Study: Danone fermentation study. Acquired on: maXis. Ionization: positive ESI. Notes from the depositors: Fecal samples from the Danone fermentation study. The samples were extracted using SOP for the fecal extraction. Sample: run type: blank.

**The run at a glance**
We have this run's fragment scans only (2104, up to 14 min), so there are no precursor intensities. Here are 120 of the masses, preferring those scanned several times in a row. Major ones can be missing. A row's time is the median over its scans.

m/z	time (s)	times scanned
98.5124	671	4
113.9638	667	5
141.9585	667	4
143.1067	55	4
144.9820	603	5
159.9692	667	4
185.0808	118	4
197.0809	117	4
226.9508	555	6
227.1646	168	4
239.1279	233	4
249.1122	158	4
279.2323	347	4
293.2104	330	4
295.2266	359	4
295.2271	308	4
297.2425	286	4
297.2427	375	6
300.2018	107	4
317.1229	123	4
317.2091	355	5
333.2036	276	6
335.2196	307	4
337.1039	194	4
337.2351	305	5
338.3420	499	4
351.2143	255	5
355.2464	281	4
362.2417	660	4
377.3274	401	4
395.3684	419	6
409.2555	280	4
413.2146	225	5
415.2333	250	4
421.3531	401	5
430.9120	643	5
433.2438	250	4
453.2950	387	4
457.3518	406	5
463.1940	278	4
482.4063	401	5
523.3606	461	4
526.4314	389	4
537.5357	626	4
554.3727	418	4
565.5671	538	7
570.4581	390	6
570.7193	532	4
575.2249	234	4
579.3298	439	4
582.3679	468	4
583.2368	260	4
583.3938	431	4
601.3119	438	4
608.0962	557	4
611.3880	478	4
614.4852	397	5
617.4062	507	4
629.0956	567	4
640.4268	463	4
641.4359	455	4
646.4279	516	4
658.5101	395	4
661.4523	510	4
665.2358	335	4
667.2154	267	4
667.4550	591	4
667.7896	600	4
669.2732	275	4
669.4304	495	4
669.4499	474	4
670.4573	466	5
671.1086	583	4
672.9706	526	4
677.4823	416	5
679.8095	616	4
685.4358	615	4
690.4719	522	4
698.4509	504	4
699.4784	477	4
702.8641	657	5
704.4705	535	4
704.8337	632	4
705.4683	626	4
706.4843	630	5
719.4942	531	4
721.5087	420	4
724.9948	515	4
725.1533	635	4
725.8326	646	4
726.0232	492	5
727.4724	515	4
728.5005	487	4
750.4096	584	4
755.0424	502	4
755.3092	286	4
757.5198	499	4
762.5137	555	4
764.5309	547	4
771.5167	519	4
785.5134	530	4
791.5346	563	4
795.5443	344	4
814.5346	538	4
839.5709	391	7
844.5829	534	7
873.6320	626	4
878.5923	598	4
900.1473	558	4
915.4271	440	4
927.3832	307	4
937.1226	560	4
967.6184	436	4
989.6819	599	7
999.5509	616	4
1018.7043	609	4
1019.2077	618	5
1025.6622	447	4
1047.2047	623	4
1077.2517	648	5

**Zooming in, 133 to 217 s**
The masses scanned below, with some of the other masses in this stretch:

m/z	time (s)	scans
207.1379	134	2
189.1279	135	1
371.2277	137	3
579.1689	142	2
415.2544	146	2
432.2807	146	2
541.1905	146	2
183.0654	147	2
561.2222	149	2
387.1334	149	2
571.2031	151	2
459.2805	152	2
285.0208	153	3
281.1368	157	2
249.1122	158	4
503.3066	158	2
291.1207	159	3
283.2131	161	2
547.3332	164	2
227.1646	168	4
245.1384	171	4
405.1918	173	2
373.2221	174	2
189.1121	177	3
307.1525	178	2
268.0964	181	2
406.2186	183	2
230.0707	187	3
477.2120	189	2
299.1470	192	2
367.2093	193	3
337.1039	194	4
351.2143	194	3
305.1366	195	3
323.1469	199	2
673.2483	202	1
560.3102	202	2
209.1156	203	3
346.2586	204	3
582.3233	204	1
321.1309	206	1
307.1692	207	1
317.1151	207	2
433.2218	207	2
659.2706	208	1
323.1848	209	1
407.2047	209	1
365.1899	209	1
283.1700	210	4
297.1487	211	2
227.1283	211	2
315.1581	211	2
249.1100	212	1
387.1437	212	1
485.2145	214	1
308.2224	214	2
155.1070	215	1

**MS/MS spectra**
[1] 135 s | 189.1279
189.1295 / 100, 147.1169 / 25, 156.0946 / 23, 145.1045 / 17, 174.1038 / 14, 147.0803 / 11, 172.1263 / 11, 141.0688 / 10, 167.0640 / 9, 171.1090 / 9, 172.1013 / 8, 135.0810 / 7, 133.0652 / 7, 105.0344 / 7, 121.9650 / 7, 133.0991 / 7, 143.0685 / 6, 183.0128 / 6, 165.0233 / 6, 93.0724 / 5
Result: Precursor loses NH3 to 172.1013, C2H2O to 147.1169, C3H6 to 147.0803, C4H8 to 133.0652. Low-mass fragments fit 147.1169 C11H15+, 135.0810 C9H11O+.

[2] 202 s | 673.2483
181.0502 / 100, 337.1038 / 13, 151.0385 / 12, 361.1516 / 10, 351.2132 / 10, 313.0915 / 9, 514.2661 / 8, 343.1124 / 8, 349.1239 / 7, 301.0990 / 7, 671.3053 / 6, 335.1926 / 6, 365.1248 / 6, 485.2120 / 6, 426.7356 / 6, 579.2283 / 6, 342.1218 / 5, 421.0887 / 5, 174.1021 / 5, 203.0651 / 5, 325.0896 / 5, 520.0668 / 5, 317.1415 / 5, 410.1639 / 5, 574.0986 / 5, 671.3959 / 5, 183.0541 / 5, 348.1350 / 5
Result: C34H41O14+; most likely C34H40O14 as [M+H]+. No structure assigned. Class: Tannins. A better scan would help confirm this.

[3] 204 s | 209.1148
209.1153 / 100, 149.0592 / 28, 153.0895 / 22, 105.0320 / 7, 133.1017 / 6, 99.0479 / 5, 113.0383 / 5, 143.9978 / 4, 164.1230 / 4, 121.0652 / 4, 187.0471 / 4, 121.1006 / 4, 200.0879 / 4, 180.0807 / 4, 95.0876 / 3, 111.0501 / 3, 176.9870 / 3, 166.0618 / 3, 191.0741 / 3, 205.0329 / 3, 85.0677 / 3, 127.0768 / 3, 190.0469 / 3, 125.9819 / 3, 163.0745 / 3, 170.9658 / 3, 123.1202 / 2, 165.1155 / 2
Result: Ion formula probably C10H18NaO3+. A better scan would help confirm this.

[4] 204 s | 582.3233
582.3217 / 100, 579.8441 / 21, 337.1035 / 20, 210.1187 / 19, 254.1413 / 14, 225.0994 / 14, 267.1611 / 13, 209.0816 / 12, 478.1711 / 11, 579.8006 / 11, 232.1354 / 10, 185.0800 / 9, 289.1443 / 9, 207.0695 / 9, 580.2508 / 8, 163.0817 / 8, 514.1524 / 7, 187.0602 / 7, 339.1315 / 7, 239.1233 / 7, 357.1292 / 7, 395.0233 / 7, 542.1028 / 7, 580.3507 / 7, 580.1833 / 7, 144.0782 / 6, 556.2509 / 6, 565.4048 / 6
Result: Ion formula probably C28H49NNaO10+. This ion alone may not settle the call.

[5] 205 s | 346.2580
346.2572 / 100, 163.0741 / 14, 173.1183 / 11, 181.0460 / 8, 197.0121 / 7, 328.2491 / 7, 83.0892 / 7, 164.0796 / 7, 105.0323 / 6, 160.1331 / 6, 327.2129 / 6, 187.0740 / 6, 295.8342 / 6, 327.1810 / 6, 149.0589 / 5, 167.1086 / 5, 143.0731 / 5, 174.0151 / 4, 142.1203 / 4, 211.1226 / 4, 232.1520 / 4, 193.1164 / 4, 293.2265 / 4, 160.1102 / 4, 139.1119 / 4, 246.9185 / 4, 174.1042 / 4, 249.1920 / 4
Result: Ion formula probably C18H36NO5+. A better scan would help confirm this.

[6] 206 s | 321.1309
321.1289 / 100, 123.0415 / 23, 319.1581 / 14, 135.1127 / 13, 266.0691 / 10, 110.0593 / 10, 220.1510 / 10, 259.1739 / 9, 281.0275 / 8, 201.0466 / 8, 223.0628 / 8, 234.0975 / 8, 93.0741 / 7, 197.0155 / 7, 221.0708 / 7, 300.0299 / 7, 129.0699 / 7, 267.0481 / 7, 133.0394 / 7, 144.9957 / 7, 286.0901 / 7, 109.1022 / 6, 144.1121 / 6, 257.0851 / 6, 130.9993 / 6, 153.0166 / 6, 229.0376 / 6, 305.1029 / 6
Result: Ion formula probably C15H22NaO6+. A better scan would help confirm this.

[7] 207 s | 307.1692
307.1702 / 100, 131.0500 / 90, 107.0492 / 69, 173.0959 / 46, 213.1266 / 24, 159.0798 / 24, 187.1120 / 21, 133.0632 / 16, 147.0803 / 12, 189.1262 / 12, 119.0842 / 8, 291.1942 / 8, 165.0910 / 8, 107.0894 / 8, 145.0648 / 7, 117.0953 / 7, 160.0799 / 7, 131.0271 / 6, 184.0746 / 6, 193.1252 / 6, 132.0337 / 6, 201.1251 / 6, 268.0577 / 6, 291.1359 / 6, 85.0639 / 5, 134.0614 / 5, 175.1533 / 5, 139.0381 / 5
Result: The ion is C21H23O2+.

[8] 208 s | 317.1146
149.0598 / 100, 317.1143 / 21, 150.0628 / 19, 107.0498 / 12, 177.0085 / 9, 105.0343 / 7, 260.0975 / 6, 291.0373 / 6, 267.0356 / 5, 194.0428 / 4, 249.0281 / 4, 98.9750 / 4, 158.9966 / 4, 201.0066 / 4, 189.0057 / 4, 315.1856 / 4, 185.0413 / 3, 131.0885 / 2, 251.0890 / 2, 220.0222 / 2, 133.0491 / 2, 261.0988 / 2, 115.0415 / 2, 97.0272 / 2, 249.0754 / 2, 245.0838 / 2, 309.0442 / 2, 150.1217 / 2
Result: C15H22ClO5+; most likely C15H21ClO5 as [M+H]+. No structure assigned. A better scan would help confirm this.
Candidates for C15H21ClO5 [M+H]+, with the chance of each:
  2-[2-[2-(2-chloroethoxy)ethoxy]ethoxy]ethyl benzoate, O=C(OCCOCCOCCOCCCl)c1ccccc1 (in silico) 0.10
  something else 0.90

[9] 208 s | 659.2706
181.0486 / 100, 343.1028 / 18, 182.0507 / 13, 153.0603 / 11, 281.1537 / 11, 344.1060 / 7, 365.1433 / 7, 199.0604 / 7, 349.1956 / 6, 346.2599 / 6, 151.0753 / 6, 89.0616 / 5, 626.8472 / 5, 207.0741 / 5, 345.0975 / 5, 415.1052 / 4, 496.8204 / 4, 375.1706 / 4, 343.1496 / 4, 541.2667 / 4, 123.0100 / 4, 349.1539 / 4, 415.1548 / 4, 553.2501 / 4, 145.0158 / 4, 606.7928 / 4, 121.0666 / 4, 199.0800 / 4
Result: Ion formula probably C34H43O13+.

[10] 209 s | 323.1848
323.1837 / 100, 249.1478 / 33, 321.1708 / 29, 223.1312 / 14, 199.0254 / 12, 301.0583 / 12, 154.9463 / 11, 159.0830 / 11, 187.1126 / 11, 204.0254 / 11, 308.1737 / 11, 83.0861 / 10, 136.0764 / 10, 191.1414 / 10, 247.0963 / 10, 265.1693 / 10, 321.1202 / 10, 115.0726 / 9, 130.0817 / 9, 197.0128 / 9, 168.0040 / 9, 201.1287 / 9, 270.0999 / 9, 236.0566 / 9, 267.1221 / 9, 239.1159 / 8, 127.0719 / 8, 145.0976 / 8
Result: Precursor loses C4H8 to 267.1221, C5H8O4 to 191.1414. Low-mass fragments fit 136.0764 C8H10NO+, 83.0861 C6H11+. Possible markers: 136.0764 (tyrosine immonium).

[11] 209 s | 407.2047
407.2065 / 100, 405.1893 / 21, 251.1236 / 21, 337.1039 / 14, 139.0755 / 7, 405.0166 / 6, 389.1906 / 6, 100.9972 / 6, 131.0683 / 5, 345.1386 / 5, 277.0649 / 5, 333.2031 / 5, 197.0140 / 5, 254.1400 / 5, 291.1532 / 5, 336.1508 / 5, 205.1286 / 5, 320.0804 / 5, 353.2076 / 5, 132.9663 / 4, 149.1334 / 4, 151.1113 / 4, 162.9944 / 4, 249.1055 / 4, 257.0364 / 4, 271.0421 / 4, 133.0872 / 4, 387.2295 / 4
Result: Precursor loses C2H2O3 to 333.2031.

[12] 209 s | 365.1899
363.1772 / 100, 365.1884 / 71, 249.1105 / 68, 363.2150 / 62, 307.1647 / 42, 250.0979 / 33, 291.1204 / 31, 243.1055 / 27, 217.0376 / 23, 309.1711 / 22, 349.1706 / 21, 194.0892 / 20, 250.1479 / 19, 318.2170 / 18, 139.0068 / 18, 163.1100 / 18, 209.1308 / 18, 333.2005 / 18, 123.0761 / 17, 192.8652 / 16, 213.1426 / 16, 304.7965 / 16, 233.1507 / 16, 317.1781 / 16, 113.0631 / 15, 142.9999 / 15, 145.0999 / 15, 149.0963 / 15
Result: Low-mass fragments fit 149.0963 C10H13O+.

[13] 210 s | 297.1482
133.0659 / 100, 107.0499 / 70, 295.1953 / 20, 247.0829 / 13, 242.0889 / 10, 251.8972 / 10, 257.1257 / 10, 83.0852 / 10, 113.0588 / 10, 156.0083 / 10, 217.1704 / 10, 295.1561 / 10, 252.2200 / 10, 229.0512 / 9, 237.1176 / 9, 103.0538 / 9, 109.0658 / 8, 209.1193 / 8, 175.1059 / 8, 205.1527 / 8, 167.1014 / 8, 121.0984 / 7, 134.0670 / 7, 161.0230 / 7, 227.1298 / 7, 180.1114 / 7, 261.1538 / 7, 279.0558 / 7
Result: The ion is C19H21O3+.

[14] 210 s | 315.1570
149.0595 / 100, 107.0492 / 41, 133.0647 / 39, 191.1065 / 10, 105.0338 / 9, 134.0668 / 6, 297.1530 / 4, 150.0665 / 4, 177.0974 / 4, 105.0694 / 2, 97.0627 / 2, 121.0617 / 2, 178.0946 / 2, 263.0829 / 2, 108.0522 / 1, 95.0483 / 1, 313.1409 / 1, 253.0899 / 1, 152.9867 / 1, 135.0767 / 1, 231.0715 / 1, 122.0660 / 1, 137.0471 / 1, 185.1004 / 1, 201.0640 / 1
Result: [M+H]+ of C19H22O4; probably Platyphyllonol, O=C(CCc1ccc(O)cc1)CC(O)CCc1ccc(O)cc1 or a near isomer. Class: Diarylheptanoids.
Candidates for C19H22O4 [M+H]+, with the chance of each:
  Platyphyllonol, O=C(CCc1ccc(O)cc1)CC(O)CCc1ccc(O)cc1 0.36
  something else 0.64

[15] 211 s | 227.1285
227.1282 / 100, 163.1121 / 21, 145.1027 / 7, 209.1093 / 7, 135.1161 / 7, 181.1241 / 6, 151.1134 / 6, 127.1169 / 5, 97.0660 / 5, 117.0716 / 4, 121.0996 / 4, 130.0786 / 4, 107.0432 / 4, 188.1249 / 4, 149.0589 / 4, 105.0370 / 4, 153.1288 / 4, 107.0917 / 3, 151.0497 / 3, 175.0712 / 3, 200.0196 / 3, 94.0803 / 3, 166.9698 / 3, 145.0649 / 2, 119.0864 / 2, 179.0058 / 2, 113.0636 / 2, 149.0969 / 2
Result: Ion formula probably C12H19O4+.

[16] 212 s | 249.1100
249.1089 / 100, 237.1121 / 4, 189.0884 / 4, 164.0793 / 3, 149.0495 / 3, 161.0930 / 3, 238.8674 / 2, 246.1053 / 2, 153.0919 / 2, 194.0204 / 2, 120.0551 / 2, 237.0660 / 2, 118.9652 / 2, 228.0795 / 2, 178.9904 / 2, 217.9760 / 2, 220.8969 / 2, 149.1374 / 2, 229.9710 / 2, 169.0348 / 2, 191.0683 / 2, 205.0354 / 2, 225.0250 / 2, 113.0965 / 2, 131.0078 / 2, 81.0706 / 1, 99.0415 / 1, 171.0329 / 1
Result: Ion formula probably C12H18NaO4+. A better scan would help confirm this.

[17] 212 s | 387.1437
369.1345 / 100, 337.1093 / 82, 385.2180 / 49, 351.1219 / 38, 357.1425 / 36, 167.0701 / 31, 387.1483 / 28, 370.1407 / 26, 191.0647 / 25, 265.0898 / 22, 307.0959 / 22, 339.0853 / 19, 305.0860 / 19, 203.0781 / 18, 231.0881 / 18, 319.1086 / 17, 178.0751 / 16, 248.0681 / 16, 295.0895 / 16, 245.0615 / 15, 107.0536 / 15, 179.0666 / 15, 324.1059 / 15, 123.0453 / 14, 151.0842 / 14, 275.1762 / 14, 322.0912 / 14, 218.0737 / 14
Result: C21H23O7+; most likely C21H22O7 as [M+H]+. No structure assigned. Some main peaks are unassigned, so the spectrum may be mixed.

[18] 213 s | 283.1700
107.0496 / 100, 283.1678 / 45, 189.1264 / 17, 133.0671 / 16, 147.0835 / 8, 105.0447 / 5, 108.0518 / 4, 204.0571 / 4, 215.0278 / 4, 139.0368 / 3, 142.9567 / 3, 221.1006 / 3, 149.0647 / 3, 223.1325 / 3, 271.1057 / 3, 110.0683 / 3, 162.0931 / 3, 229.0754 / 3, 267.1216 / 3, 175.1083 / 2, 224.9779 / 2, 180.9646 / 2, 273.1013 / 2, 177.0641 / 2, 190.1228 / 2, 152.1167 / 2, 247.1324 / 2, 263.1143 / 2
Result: The ion is C19H23O2+. A better scan would help confirm this.

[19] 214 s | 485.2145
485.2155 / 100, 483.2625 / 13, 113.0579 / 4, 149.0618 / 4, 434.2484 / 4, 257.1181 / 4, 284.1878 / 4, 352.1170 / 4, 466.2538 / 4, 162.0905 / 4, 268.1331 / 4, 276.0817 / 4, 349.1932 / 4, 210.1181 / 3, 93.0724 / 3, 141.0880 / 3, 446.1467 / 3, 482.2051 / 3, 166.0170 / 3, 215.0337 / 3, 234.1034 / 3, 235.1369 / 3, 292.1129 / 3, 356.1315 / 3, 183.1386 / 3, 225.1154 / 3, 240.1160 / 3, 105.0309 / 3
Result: Ion formula probably C25H34NaO8+. A better scan would help confirm this.

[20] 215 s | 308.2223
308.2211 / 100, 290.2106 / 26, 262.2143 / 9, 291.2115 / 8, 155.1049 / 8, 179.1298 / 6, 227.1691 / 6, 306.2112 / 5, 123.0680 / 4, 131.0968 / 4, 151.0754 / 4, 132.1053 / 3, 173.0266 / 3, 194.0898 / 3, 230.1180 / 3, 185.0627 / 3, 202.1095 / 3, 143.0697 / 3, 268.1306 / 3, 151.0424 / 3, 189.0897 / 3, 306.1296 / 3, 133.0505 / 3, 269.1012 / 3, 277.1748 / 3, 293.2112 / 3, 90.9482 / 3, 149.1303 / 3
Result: C18H30NO3+; most likely C18H29NO3 as [M+H]+. No structure assigned.

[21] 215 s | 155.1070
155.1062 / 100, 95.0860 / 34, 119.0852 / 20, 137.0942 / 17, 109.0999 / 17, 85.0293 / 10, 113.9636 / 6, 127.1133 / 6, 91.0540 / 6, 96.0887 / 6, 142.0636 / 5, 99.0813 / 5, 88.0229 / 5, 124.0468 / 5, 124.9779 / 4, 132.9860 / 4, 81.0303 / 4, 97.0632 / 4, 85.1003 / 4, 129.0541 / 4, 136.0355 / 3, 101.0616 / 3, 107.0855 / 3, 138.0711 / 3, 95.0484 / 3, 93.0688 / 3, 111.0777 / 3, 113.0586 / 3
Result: The ion is C9H15O2+. A better scan would help confirm this.

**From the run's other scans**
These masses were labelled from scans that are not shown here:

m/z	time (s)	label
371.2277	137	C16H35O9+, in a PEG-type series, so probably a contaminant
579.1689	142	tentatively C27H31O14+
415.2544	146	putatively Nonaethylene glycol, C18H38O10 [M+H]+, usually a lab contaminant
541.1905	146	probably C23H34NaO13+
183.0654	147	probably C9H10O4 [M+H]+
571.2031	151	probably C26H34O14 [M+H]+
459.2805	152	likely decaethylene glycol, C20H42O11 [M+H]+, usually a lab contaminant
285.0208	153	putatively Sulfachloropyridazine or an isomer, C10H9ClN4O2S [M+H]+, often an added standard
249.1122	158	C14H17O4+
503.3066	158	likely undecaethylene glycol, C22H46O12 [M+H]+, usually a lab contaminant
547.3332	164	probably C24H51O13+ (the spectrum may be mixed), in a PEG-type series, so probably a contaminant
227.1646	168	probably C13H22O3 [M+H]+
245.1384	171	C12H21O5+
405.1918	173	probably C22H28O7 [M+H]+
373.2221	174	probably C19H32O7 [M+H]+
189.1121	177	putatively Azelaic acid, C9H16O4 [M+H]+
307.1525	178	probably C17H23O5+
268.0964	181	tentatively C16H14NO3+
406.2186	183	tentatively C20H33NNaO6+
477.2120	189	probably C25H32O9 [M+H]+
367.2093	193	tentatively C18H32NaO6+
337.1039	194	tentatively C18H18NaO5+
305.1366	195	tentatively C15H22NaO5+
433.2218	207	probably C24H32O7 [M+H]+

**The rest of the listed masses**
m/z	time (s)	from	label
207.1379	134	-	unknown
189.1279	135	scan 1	unknown
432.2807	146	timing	probably [M+NH4]+ of the molecule that gives 415.2544 (putatively Nonaethylene glycol), usually a lab contaminant
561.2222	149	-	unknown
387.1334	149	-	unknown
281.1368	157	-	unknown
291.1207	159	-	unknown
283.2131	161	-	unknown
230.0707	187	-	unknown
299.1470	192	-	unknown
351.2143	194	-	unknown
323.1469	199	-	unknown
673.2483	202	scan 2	probably C34H40O14 [M+H]+
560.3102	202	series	likely a PEG-type polymer or detergent, in a series 44.026 Da apart in neutral mass
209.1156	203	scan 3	tentatively C10H18NaO3+
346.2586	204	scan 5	tentatively C18H36NO5+
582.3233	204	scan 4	tentatively C28H49NNaO10+, in a PEG-type series, so probably a contaminant
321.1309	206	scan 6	tentatively C15H22NaO6+
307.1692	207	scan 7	C21H23O2+
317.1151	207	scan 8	probably C15H21ClO5 [M+H]+
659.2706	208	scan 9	tentatively C34H43O13+
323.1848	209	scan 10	unknown
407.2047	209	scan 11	unknown
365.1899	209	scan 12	unknown
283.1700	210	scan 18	probably C19H23O2+
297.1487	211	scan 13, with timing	probably [M+H-H2O]+ of the molecule that gives 315.1581 (likely Platyphyllonol or an isomer)
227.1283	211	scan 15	tentatively C12H19O4+
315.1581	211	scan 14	likely Platyphyllonol or an isomer, C19H22O4 [M+H]+
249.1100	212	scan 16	tentatively C12H18NaO4+
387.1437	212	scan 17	probably C21H22O7 [M+H]+ (the spectrum may be mixed)
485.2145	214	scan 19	tentatively C25H34NaO8+
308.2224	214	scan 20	probably C18H29NO3 [M+H]+
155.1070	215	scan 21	probably C9H15O2+

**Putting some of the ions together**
- At 146 s, 2 masses probably come from one molecule, putatively Nonaethylene glycol (C18H38O10), usually a lab contaminant: 415.2544 [M+H]+ and 432.2807 [M+NH4]+.
- At 211 s, 2 masses probably come from one molecule, likely Platyphyllonol or an isomer (C19H22O4): 315.1581 [M+H]+ and 297.1487 [M+H-H2O]+.